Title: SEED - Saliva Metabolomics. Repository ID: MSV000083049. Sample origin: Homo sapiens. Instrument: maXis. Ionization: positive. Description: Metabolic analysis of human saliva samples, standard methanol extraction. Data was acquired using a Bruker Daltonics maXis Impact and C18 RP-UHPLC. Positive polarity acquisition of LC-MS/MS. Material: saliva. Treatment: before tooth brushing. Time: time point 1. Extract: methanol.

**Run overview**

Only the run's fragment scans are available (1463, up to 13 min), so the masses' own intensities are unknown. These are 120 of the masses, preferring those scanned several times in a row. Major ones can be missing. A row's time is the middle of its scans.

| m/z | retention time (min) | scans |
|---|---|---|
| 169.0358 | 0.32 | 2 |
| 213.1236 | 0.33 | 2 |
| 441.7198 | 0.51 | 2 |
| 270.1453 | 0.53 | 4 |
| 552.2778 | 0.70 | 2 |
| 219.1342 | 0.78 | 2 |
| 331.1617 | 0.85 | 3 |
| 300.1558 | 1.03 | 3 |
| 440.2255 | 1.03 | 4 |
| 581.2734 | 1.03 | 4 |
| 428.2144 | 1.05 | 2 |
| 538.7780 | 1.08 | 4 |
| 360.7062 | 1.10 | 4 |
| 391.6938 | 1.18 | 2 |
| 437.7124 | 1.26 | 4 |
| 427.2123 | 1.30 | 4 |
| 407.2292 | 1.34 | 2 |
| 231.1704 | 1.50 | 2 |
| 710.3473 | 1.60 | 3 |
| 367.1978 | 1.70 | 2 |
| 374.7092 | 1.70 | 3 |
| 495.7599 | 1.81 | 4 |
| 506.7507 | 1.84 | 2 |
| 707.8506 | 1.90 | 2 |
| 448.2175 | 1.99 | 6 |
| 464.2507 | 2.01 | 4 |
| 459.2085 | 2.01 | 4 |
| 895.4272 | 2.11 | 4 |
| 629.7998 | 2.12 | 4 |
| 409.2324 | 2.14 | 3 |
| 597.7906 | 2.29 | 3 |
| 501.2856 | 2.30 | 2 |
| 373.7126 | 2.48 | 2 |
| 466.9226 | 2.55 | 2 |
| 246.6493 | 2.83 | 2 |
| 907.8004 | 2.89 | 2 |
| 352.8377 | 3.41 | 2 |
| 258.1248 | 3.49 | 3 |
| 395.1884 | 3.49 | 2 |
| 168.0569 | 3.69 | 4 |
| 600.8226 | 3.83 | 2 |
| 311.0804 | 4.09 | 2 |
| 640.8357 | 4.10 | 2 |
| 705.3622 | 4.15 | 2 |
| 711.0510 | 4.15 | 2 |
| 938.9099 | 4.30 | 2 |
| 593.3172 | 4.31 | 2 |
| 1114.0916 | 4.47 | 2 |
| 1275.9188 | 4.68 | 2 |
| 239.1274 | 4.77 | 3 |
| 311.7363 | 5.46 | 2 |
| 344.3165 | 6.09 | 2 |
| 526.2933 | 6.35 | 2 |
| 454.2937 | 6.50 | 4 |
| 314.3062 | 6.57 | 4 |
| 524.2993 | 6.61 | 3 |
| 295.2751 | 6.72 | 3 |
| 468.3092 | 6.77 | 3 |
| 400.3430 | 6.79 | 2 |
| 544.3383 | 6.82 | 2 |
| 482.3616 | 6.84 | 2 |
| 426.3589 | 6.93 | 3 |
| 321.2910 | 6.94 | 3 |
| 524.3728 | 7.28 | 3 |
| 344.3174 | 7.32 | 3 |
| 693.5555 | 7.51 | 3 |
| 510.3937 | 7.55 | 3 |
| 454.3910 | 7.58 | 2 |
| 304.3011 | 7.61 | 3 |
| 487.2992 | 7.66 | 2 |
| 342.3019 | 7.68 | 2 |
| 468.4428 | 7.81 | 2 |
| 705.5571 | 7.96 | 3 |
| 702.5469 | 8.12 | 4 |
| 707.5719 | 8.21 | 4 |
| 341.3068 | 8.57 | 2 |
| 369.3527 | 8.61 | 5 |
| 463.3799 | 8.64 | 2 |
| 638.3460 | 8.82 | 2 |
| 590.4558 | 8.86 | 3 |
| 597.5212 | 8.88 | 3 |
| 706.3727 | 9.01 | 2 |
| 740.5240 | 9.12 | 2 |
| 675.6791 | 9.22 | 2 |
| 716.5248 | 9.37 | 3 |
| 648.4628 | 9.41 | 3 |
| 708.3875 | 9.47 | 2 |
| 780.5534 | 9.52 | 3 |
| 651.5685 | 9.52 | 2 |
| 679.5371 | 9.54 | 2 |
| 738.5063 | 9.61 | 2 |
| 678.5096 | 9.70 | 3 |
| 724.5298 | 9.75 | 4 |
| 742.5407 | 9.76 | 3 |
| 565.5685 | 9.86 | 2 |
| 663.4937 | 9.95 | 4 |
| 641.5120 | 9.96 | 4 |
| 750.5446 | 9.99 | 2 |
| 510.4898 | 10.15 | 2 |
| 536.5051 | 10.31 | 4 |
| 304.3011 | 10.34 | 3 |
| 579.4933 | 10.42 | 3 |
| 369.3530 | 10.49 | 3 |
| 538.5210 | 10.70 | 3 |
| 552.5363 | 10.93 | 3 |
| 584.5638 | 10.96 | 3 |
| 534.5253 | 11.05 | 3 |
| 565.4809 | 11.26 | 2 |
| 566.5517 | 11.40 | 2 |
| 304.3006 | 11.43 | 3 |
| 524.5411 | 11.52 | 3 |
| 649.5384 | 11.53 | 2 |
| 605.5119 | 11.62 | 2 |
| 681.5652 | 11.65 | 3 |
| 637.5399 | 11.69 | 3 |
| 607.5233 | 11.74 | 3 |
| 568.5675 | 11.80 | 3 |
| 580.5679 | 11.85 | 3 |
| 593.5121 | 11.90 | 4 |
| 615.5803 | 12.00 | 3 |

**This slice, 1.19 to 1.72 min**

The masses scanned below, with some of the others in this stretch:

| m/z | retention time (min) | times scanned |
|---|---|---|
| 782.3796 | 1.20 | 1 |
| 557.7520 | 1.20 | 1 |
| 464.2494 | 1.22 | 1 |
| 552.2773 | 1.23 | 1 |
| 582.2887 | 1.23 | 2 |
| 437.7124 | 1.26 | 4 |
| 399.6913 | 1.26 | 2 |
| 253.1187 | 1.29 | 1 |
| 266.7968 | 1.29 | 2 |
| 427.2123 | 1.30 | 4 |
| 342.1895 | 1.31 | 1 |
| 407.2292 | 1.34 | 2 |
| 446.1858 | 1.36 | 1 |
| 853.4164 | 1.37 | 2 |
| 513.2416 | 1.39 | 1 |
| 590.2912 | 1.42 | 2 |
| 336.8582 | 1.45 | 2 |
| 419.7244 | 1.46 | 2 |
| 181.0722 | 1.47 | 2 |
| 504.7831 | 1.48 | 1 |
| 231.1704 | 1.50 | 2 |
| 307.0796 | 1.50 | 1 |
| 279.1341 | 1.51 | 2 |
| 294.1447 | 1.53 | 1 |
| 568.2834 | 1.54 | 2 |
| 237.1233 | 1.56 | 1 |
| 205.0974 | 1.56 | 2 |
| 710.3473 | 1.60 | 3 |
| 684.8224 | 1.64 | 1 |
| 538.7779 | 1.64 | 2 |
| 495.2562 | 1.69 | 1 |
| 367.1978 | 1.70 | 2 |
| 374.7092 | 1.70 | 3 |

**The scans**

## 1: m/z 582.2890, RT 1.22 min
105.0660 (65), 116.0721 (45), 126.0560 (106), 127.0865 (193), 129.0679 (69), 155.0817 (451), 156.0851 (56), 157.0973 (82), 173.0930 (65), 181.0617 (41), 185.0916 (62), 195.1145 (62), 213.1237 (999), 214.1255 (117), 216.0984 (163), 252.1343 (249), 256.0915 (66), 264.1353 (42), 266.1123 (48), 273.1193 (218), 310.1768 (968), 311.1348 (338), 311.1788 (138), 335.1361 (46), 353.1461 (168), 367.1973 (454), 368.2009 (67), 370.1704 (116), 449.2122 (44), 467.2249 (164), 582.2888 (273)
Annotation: Ion C25H40N7O9+, likely [M+H]+ of C25H39N7O9; structure open.
Chance of each structure for C25H39N7O9 [M+H]+:
  NC(=O)CCC(NC(=O)C(N)CO)C(=O)NCC(=O)N1CCCC1C(=O)N1CCCC1C(=O)N1CCCC1C(=O)O (in silico) (0.22)
  none of these (0.78)
Assigned peaks:
  m/z 582.2888 C25H40N7O9+ (precursor)
  m/z 467.2249 C20H31N6O7+
  m/z 353.1461 C15H21N4O6+
  m/z 264.1353 C13H18N3O3+
  m/z 252.1343 C12H18N3O3+
  m/z 216.0984 C8H14N3O4+
  m/z 213.1237 C10H17N2O3+
  m/z 181.0617 C8H9N2O3+
  m/z 173.0930 C7H13N2O3+
  m/z 157.0973 C7H13N2O2+
  m/z 155.0817 C7H11N2O2+
  m/z 127.0865 C6H11N2O+
  m/z 126.0560 C6H8NO2+
  m/z 105.0660 C3H9N2O2+

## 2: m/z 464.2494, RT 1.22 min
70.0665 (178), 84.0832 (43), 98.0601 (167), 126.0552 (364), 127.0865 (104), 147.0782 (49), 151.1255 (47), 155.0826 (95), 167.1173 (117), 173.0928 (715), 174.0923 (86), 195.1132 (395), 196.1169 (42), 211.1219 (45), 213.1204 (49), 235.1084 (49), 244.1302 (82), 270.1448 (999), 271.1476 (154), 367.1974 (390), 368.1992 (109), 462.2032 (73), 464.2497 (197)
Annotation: [M+H]+ of C22H33N5O6; probably O=C(O)CNC(=O)C1CCCN1C(=O)C1CCCN1C(=O)C1CCCN1C(=O)C1CCCN1 or a near isomer.
Assigned peaks:
  m/z 464.2497 C22H34N5O6+ (precursor)
  m/z 367.1974 C17H27N4O5+ (C5H7NO lost)
  m/z 270.1448 C12H20N3O4+
  m/z 244.1302 C10H18N3O4+
  m/z 235.1084 C12H15N2O3+
  m/z 213.1204 C5H17N4O5+
  m/z 195.1132 C10H15N2O2+
  m/z 174.0923 C11H12NO+
  m/z 173.0928 C7H13N2O3+
  m/z 167.1173 C7H13N5+•
  m/z 155.0826 C7H11N2O2+
  m/z 127.0865 C6H11N2O+
  m/z 126.0552 C6H8NO2+
  m/z 98.0601 C5H8NO+

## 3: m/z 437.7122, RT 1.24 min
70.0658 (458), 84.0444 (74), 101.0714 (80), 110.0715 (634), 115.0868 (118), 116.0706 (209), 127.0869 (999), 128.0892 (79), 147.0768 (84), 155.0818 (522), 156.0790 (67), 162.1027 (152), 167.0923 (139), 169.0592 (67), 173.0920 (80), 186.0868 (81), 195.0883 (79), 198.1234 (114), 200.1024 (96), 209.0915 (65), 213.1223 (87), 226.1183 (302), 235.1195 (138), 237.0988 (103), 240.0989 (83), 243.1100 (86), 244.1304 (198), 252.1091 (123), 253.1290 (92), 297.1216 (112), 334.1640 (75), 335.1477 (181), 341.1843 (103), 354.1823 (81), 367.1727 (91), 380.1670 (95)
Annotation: Small ions: 173.0920 C7H13N2O3+, 162.1027 C9H12N3+, 155.0818 C7H11N2O2+, 147.0768 C5H11N2O3+, 127.0869 C6H11N2O+, 116.0706 C5H10NO2+, 115.0868 C5H11N2O+, 110.0715 C5H8N3+, 101.0714 C4H9N2O+, 84.0444 C4H6NO+, 70.0658 C4H8N+. Commonly read as 110.0715 (histidine immonium), 70.0658 (proline immonium), though other structures fit. Formula: undetermined. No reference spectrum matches.

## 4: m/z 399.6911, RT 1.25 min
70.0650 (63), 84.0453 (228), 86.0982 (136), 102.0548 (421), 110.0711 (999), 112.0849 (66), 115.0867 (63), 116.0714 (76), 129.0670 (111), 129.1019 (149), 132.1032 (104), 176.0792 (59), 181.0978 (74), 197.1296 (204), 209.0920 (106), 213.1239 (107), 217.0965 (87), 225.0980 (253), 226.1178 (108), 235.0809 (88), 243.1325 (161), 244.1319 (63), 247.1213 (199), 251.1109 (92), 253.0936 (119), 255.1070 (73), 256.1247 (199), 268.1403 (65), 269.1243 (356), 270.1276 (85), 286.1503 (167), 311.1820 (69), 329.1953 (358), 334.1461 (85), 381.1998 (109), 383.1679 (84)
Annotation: Small ions: 116.0714 C5H10NO2+, 115.0867 C5H11N2O+, 110.0711 C5H8N3+, 102.0548 C4H8NO2+, 84.0453 C4H6NO+, 70.0650 C4H8N+. Commonly read as 110.0711 (histidine immonium), 84.0453 (glutamate or glutamine fragment), though other structures fit. Formula: undetermined. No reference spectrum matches.

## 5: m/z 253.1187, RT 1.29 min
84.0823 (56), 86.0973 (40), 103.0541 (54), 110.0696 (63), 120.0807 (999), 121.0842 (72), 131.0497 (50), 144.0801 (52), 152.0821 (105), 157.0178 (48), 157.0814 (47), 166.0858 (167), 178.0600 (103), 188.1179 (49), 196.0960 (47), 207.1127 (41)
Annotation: Ion C12H17N2O4+, likely [M+H]+ of C12H16N2O4; structure open.
Chance of each structure for C12H16N2O4 [M+H]+:
  Ser-phe, NC(CO)C(=O)NC(Cc1ccccc1)C(=O)O (0.13)
  H-Phe-Ser-OH, NC(Cc1ccccc1)C(=O)NC(CO)C(=O)O (0.05)
  none of these (0.82)
Assigned peaks:
  m/z 207.1127 C11H15N2O2+ (CH2O2 lost)
  m/z 166.0858 C9H12NO2+ (C3H5NO2 lost)
  m/z 131.0497 C9H7O+
  m/z 120.0807 C8H10N+
  m/z 103.0541 C8H7+
  m/z 86.0973 C5H12N+

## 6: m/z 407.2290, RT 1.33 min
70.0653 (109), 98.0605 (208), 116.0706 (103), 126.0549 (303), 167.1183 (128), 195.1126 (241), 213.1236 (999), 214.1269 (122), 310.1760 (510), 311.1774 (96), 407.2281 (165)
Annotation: Ion C20H31N4O5+, likely [M+H]+ of C20H30N4O5; structure open.
Chance of each structure for C20H30N4O5 [M+H]+:
  O=C(O)C1CCCN1C(=O)C1CCCN1C(=O)C1CCCN1C(=O)C1CCCN1 (in silico) (0.22)
  O=C(OC(=O)C1CCCN1C(=O)C1CCCN1)C1CCCN1C(=O)C1CCCN1 (0.04)
  none of these (0.74)
Assigned peaks:
  m/z 407.2281 C20H31N4O5+ (precursor)
  m/z 310.1760 C15H24N3O4+ (C5H7NO lost)
  m/z 213.1236 C10H17N2O3+
  m/z 195.1126 C10H15N2O2+
  m/z 167.1183 C9H15N2O+
  m/z 126.0549 C6H8NO2+
  m/z 116.0706 C5H10NO2+
  m/z 98.0605 C5H8NO+
  m/z 70.0653 C4H8N+

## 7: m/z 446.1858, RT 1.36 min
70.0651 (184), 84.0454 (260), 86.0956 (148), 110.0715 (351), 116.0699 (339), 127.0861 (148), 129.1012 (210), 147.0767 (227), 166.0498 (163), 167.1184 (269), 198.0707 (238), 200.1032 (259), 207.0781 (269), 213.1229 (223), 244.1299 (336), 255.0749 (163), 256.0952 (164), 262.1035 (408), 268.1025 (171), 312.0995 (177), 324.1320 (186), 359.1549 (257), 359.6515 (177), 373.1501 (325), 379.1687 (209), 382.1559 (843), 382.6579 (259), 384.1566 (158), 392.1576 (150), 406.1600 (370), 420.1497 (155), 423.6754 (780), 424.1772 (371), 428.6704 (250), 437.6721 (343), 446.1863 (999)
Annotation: Small ions: 167.1184 C9H15N2O+, 147.0767 C5H11N2O3+, 110.0715 C5H8N3+, 84.0454 C4H6NO+, 70.0651 C4H8N+. Commonly read as 110.0715 (histidine immonium), 84.0454 (glutamate or glutamine fragment), 70.0651 (proline immonium), though other structures fit. Formula: undetermined. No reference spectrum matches.

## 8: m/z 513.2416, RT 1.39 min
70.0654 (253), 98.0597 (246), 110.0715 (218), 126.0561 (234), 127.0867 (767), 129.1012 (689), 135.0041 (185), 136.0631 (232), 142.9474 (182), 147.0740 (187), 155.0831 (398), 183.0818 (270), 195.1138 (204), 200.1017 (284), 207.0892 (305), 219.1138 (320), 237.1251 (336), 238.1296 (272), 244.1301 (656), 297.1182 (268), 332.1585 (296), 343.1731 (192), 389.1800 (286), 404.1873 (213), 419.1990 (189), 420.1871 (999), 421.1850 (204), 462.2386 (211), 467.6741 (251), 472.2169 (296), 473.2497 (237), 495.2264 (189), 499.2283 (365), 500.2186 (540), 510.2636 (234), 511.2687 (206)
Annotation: Small ions: 126.0561 C6H8NO2+, 110.0715 C5H8N3+, 70.0654 C4H8N+. Commonly read as 110.0715 (histidine immonium), 70.0654 (proline immonium), though other structures fit. Formula: undetermined. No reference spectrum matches.

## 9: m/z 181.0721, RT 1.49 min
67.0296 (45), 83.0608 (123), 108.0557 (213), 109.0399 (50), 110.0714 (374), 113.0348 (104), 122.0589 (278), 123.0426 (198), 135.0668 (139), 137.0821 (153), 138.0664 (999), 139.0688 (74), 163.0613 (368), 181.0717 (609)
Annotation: Level 2: Theobromine | C7H8N4O2 | [M+H]+ | n1cn(C)c2c(=O)[nH]c(=O)n(C)c12.
Assigned peaks:
  m/z 181.0717 C7H9N4O2+ (precursor)
  m/z 163.0613 C7H7N4O+ (H2O lost)
  m/z 138.0664 C6H8N3O+ (HNCO lost)
  m/z 137.0821 C6H9N4+ (CO2 lost)
  m/z 135.0668 C6H7N4+ (CH2O2 lost)
  m/z 123.0426 C5H5N3O+•
  m/z 122.0589 C5H6N4+•
  m/z 113.0348 C4H5N2O2+ (C3H4N2 lost)
  m/z 110.0714 C5H8N3+ (C2HNO2 lost)
  m/z 109.0399 C5H5N2O+ (C2H4N2O lost)
  m/z 108.0557 C5H6N3+ (C2H3NO2 lost)
  m/z 83.0608 C4H7N2+ (C3H2N2O2 lost)
  m/z 67.0296 C3H3N2+

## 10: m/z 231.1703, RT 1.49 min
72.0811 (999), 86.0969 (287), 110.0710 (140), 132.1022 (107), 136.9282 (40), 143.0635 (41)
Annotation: Ion C11H23N2O3+, likely [M+H]+ of C11H22N2O3; structure open.
Assigned peaks:
  m/z 132.1022 C6H14NO2+ (C5H9NO lost)
  m/z 86.0969 C5H12N+
  m/z 72.0811 C4H10N+

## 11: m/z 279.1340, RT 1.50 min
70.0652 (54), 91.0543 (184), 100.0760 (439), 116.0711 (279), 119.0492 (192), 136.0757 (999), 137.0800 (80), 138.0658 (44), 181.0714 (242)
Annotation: Ion C14H19N2O4+, likely [M+H]+ of C14H18N2O4; structure open.
Chance of each structure for C14H18N2O4 [M+H]+:
  tyrosyl-proline, NC(Cc1ccc(O)cc1)C(=O)N1CCCC1C(=O)O (0.12)
  none of these (0.88)
Assigned peaks:
  m/z 136.0757 C8H10NO+
  m/z 119.0492 C8H7O+
  m/z 116.0711 C5H10NO2+
  m/z 100.0760 C5H10NO+
  m/z 91.0543 C7H7+
  m/z 70.0652 C4H8N+

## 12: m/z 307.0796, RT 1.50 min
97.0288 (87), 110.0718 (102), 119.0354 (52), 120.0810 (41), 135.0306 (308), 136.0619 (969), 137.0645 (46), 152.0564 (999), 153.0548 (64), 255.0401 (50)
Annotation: Small ions: 135.0306 C5H3N4O+, 119.0354 C5H3N4+, 97.0288 C5H5O2+. Candidate ion formulas, none certain: C11H11N6O5+, score 0.35. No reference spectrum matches.

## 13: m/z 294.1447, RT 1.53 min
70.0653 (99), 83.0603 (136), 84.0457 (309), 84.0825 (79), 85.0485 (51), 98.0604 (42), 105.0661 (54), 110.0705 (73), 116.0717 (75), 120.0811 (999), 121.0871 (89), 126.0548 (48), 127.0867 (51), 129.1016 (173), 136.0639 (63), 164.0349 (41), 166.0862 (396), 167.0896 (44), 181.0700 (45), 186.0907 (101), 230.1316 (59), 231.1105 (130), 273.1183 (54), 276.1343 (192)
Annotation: [M+H]+ of C14H19N3O4; probably Gln-Phe, NC(=O)CCC(N)C(=O)NC(Cc1ccccc1)C(=O)O or a near isomer.
Assigned peaks:
  m/z 276.1343 C14H18N3O3+ (H2O lost)
  m/z 166.0862 C9H12NO2+
  m/z 164.0349 C8H6NO3+
  m/z 129.1016 C6H13N2O+
  m/z 127.0867 C6H11N2O+
  m/z 126.0548 C6H8NO2+
  m/z 120.0811 C8H10N+
  m/z 116.0717 C5H10NO2+
  m/z 105.0661 C3H9N2O2+
  m/z 98.0604 C5H8NO+
  m/z 83.0603 C4H7N2+
  m/z 70.0653 C4H8N+

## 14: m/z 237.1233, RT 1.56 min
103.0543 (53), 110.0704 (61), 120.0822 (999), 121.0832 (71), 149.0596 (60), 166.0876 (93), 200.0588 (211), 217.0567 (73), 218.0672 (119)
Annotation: Composition C12H17N2O3+; not identified further. This scan alone may not settle the call.

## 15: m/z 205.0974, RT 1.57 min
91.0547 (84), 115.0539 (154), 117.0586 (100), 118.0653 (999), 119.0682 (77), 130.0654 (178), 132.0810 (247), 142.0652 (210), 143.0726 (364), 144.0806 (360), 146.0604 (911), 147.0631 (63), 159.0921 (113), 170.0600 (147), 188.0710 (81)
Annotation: Level 2: Tryptophan | C11H12N2O2 | [M+H]+ | C(N)(Cc1c[nH]c2ccccc12)C(=O)O.
Assigned peaks:
  m/z 188.0710 C11H10NO2+ (NH3 lost)
  m/z 170.0600 C11H8NO+ (H2O + NH3 lost)
  m/z 159.0921 C10H11N2+ tryptophan immonium
  m/z 146.0604 C9H8NO+ (C2H5NO lost)
  m/z 144.0806 C10H10N+ (CH3NO2 lost)
  m/z 143.0726 C10H9N+•
  m/z 142.0652 C10H8N+ (CH5NO2 lost)
  m/z 132.0810 C9H10N+ (piece *Cc1c[nH]c2ccccc12)
  m/z 130.0654 C9H8N+ indolylmethyl (quinolinium)
  m/z 118.0653 C8H8N+ (piece *c1c[nH]c2ccccc12)
  m/z 117.0586 C8H7N+•
  m/z 115.0539 C9H7+ (C2H6N2O2 lost)
  m/z 91.0547 C7H7+

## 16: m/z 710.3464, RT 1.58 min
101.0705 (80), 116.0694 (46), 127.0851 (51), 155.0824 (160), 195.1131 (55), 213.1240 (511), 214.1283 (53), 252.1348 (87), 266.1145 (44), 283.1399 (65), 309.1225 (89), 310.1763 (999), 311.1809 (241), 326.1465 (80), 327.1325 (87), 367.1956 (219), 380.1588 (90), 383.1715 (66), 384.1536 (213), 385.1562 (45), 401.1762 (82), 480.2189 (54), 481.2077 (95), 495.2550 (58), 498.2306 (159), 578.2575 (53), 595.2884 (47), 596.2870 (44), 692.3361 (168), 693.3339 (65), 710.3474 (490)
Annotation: Mass differences fit H2O to 692.3361. Small ions: 101.0705 C4H9N2O+. Formula: undetermined. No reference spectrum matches.

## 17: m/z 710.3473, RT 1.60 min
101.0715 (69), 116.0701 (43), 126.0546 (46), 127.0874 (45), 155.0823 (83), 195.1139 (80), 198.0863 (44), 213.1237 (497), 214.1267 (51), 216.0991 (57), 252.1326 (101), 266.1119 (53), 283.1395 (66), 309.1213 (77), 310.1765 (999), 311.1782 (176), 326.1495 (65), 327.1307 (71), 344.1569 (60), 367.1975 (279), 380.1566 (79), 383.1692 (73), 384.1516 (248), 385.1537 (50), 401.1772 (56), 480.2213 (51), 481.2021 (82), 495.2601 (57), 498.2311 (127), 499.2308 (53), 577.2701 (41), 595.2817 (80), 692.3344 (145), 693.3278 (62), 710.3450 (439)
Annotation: Ion C39H45FN7O5+; neutral C39H44FN7O5, RDBE 21; structure open.
Assigned peaks:
  m/z 710.3450 C39H45FN7O5+ (precursor)
  m/z 692.3344 C39H43FN7O4+ (H2O lost)
  m/z 380.1566 C25H19FN3+
  m/z 367.1975 C17H27N4O5+
  m/z 344.1569 C22H19FN3+
  m/z 327.1307 C22H16FN2+
  m/z 310.1765 C15H24N3O4+
  m/z 309.1213 C13H17N4O5+
  m/z 213.1237 C10H17N2O3+
  m/z 127.0874 C6H11N2O+
  m/z 126.0546 C6H8NO2+
  m/z 116.0701 C5H10NO2+
  m/z 101.0715 C4H9N2O+

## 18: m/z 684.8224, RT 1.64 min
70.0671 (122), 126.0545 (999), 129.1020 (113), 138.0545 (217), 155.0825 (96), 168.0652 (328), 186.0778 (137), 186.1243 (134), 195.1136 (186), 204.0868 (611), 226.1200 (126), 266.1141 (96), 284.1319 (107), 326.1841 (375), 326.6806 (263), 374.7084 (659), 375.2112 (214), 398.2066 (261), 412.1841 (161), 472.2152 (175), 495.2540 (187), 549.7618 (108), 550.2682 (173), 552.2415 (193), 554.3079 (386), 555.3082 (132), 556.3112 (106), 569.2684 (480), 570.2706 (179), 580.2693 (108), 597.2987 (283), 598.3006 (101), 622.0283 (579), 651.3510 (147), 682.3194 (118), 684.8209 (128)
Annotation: Formula: undetermined. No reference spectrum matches.

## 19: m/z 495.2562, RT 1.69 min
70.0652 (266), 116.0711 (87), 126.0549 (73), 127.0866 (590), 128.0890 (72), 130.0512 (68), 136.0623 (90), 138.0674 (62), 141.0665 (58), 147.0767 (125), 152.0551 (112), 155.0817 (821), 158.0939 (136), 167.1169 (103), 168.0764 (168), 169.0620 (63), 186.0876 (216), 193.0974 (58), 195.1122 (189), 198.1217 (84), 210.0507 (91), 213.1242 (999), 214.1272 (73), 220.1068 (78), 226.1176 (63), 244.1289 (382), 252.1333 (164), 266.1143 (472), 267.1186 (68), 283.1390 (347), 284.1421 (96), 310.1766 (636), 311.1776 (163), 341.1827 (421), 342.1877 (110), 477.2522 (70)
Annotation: Ion C22H35N6O7+, likely [M+H]+ of C22H34N6O7; structure open.
Chance of each structure for C22H34N6O7 [M+H]+:
  NC(=O)CCC(N)C(=O)NCC(=O)N1CCCC1C(=O)N1CCCC1C(=O)N1CCCC1C(=O)O (in silico) (0.07)
  NCC(=O)NC(CCC(N)=O)C(=O)N1CCCC1C(=O)N1CCCC1C(=O)N1CCCC1C(=O)O (in silico) (0.06)
  none of these (0.87)
Assigned peaks:
  m/z 341.1827 C15H25N4O5+
  m/z 310.1766 C15H24N3O4+
  m/z 266.1143 C12H16N3O4+
  m/z 244.1289 C10H18N3O4+
  m/z 213.1242 C10H17N2O3+
  m/z 210.0507 C8H8N3O4+
  m/z 195.1122 C8H13N5O+•
  m/z 193.0974 C10H13N2O2+
  m/z 186.0876 C7H12N3O3+
  m/z 169.0620 C7H9N2O3+
  m/z 168.0764 C7H10N3O2+
  m/z 167.1169 C7H13N5+•
  m/z 155.0817 C7H11N2O2+
  m/z 152.0551 C4H10NO5+
  m/z 147.0767 C5H11N2O3+
  m/z 141.0665 C6H9N2O2+
  m/z 138.0674 C6H8N3O+
  m/z 136.0623 C5H6N5+
  m/z 130.0512 C5H8NO3+
  m/z 127.0866 C6H11N2O+
  m/z 126.0549 C6H8NO2+
  m/z 116.0711 C5H10NO2+
  m/z 70.0652 C4H8N+

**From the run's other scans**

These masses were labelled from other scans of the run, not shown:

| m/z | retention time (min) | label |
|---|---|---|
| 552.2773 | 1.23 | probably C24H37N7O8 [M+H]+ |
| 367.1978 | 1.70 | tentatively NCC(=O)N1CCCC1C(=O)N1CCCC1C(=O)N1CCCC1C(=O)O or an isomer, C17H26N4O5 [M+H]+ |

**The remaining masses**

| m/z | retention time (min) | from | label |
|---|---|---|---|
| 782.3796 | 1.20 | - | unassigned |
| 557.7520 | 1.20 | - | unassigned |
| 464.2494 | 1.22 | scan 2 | likely O=C(O)CNC(=O)C1CCCN1C(=O)C1CCCN1C(=O)C1CCCN1C(=O)C1CCCN1 or an isomer, C22H33N5O6 [M+H]+ |
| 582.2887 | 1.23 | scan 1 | probably C25H39N7O9 [M+H]+ |
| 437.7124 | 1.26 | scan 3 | unassigned |
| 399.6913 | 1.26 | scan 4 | unassigned |
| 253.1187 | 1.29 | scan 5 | probably C12H16N2O4 [M+H]+ |
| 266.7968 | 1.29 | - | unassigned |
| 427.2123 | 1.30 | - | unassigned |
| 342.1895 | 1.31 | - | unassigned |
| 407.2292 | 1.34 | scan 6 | probably C20H30N4O5 [M+H]+ |
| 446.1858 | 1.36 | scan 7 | unassigned |
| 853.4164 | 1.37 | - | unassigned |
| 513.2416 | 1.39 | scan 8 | unassigned |
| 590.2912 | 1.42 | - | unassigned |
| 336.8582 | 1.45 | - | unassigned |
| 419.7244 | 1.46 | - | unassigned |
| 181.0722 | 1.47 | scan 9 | putatively Theobromine, C7H8N4O2 [M+H]+ |
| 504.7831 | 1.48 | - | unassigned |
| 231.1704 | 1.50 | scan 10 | probably C11H22N2O3 [M+H]+ |
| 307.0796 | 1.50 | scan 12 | unassigned |
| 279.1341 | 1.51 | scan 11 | probably C14H18N2O4 [M+H]+ |
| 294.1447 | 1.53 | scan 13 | likely Gln-Phe or an isomer, C14H19N3O4 [M+H]+ |
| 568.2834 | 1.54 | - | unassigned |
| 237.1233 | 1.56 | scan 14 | probably C12H17N2O3+ |
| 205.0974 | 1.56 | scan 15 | putatively Tryptophan, C11H12N2O2 [M+H]+ |
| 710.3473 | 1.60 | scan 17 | C39H45FN7O5+ |
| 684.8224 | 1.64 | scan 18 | unassigned |
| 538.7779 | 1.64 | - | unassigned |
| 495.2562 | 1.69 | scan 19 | probably C22H34N6O7 [M+H]+ |
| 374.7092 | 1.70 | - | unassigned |